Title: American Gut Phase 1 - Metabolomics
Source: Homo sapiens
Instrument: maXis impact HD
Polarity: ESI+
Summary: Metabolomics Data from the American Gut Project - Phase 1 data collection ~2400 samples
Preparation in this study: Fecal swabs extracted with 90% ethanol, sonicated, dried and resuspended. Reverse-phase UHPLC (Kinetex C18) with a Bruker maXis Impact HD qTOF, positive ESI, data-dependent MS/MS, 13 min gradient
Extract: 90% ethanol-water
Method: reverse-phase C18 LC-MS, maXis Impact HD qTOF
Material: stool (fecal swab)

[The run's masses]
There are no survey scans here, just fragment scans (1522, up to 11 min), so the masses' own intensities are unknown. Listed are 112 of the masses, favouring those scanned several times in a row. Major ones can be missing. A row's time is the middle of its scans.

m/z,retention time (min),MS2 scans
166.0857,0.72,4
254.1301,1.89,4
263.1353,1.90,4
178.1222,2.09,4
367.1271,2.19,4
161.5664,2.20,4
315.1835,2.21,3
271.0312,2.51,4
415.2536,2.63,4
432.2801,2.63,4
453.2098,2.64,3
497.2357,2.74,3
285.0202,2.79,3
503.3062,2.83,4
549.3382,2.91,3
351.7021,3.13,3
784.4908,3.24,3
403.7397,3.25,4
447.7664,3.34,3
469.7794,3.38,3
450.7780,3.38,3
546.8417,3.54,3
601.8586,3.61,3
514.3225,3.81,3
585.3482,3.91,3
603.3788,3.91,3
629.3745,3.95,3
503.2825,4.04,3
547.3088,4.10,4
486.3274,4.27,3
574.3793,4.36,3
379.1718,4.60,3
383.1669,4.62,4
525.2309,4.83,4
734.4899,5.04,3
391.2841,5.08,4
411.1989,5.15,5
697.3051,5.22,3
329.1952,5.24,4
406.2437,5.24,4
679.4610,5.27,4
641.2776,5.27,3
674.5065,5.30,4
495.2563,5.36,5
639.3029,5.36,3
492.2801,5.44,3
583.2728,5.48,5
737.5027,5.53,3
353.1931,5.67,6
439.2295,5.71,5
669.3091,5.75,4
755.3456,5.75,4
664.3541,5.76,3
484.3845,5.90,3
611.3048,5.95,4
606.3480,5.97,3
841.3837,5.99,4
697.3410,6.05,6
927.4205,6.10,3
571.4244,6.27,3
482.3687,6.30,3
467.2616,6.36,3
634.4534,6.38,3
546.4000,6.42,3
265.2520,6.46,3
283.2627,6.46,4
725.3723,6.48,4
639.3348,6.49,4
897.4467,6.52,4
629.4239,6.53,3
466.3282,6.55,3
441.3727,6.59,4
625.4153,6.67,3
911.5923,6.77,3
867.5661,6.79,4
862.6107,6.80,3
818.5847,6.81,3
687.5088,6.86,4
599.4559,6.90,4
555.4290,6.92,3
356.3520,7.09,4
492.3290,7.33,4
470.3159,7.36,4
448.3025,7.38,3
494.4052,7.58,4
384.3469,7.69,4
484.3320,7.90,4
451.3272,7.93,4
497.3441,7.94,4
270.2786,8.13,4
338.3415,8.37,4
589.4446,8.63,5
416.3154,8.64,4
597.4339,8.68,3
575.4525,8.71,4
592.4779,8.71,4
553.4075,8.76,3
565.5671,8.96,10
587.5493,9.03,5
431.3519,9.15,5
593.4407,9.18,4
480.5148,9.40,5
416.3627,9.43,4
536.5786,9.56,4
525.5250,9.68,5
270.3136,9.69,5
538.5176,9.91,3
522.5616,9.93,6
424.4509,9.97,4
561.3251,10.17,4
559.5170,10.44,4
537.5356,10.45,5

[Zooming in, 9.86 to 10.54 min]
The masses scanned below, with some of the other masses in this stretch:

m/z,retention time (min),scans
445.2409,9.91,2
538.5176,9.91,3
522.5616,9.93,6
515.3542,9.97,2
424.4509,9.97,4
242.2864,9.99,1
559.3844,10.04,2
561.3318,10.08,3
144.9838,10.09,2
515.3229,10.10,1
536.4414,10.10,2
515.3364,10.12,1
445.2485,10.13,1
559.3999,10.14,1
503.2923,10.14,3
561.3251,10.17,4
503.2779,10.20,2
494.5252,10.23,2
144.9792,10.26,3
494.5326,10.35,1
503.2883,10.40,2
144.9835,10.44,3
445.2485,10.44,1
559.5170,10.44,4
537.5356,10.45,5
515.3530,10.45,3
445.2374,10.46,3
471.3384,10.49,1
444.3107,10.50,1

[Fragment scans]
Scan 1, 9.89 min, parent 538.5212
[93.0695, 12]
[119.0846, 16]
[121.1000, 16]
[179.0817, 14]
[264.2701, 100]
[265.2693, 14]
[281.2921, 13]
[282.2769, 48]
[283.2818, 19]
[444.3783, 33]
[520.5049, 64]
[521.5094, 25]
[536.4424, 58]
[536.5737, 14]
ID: ceramide; Cer 18:1;O2/16:0; C34H67NO3; [M+H]+. Double-bond positions are not determined.
Peaks: m/z 520.5049 C34H66NO2+ (H2O lost); m/z 282.2769 C18H36NO+; m/z 121.1000 C9H13+; m/z 119.0846 C9H11+; m/z 93.0695 C7H9+

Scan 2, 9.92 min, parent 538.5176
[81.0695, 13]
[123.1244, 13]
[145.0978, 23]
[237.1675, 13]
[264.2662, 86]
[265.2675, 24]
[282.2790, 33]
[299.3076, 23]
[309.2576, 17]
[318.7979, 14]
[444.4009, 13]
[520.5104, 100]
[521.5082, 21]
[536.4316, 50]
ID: The fragments point to ceramide: Cer 18:1;O2/16:0, C34H67NO3, [M+H]+.
Peaks: m/z 520.5104 C34H66NO2+ (H2O lost); m/z 282.2790 C18H36NO+; m/z 81.0695 C6H9+

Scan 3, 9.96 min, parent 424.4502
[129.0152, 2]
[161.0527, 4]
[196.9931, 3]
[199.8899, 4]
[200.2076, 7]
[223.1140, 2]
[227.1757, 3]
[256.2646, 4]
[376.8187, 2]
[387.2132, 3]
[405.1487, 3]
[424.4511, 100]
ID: Tentative composition C28H58NO+. This scan alone may not settle the call.

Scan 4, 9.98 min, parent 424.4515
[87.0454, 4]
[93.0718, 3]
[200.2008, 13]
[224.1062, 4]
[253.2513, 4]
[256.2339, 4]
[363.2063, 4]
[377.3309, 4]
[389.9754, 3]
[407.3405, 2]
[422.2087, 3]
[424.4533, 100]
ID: Tentative composition C28H58NO+.

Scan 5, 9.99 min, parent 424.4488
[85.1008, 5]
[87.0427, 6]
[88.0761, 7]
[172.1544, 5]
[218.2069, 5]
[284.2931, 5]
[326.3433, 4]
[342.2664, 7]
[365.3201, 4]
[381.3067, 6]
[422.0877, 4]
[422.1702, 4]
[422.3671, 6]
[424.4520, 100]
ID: Tentative composition C28H58NO+. This scan alone may not settle the call.

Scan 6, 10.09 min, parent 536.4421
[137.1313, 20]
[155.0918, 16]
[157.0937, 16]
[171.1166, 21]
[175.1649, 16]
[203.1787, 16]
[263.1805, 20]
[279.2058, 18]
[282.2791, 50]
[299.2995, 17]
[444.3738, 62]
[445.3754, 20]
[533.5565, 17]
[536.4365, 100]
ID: Small ions: 171.1166 C13H15+, 155.0918 C6H11N4O+, 137.1313 C10H17+. No formula scored well. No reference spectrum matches.

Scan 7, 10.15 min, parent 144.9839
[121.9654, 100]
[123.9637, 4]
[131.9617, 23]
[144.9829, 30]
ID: Tentative composition C5H2N2NaS+. This scan alone may not settle the call. Much of the strong signal is not assigned to this ion.

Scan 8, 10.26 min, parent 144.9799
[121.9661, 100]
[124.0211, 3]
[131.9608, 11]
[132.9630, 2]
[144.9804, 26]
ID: Likely inorganic or metal-containing ion. This scan alone may not settle the call. (p = 0.69)

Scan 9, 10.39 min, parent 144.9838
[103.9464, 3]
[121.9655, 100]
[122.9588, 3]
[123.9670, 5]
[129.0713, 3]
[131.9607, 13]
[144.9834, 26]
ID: Likely inorganic or metal-containing ion. (p = 0.80)

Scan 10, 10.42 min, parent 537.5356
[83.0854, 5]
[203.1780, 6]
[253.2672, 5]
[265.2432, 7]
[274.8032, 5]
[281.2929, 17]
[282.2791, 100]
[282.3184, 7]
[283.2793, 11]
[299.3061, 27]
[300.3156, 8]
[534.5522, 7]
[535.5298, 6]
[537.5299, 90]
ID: Small ions: 83.0854 C6H11+. Ranked ion formulas (unconfirmed): C34H69N2O2+, score 0.32. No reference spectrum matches.

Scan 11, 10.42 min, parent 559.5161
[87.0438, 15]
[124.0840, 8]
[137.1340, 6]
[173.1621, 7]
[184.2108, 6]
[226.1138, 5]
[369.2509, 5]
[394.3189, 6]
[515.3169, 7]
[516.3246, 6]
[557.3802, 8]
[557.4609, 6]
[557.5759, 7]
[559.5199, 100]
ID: Tentative composition C34H68N2NaO2+. This ion alone may not settle the call.

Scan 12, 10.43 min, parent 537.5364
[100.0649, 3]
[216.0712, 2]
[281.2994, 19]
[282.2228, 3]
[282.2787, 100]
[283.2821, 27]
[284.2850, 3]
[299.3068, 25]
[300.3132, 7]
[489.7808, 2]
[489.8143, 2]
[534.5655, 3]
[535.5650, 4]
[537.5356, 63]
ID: [M+H]+ of C34H68N2O2; a weak lead is N-[2-(hexadecanoylamino)ethyl]hexadecanamide, CCCCCCCCCCCCCCCC(=O)NCCNC(=O)CCCCCCCCCCCCCCC or something close to it. (p = 0.63). Class: Fatty Acyls. This scan alone may not settle the call.
Peaks: m/z 537.5356 precursor; m/z 299.3068 C18H39N2O+; m/z 282.2787 C18H36NO+

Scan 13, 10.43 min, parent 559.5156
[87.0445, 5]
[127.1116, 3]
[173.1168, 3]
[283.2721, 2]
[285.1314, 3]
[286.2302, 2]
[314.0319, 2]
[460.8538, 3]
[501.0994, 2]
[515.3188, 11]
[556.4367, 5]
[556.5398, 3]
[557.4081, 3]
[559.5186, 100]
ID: Elutes with scan 12, and the two masses fit one molecule, C34H68N2O2, as [M+H]+ there and [M+Na]+ here. The ion is then C34H68N2NaO2+.

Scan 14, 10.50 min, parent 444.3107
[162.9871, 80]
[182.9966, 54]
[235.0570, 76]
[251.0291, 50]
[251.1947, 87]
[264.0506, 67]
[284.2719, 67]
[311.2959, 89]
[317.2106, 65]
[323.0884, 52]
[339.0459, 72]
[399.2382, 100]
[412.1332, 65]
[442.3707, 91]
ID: Tentative composition C27H42NO4+.

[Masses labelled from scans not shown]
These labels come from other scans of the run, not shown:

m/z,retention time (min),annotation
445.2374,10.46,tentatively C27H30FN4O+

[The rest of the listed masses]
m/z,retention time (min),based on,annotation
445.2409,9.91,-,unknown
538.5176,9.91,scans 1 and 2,"Cer 18:1;O2/16:0, C34H67NO3 [M+H]+"
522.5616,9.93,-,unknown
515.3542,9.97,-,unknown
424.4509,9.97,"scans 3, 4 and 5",tentatively C28H58NO+
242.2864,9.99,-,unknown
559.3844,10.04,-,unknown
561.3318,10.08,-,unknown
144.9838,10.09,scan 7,tentatively C5H2N2NaS+ (the spectrum may be mixed)
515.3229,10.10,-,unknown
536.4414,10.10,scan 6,unknown
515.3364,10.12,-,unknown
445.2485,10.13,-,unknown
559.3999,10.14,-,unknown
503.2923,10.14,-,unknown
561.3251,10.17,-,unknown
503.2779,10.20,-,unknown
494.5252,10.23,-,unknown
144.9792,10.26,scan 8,probably an inorganic or metal-containing ion
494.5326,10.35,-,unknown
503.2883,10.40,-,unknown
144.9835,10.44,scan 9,probably an inorganic or metal-containing ion
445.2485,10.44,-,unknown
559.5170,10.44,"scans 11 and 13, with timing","probably [M+Na]+ of the molecule that gives 537.5356 (tentatively N-[2-(hexadecanoylamino)ethyl]hexadecanamide or an isomer), usually a lab contaminant"
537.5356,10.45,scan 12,"tentatively N-[2-(hexadecanoylamino)ethyl]hexadecanamide or an isomer, C34H68N2O2 [M+H]+, usually a lab contaminant"
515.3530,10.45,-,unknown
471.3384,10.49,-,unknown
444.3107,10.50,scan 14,tentatively C27H42NO4+

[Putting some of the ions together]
- At 10.45 min, 2 masses probably come from one molecule, tentatively N-[2-(hexadecanoylamino)ethyl]hexadecanamide or an isomer (C34H68N2O2), usually a lab contaminant: 537.5356 [M+H]+ and 559.5170 [M+Na]+.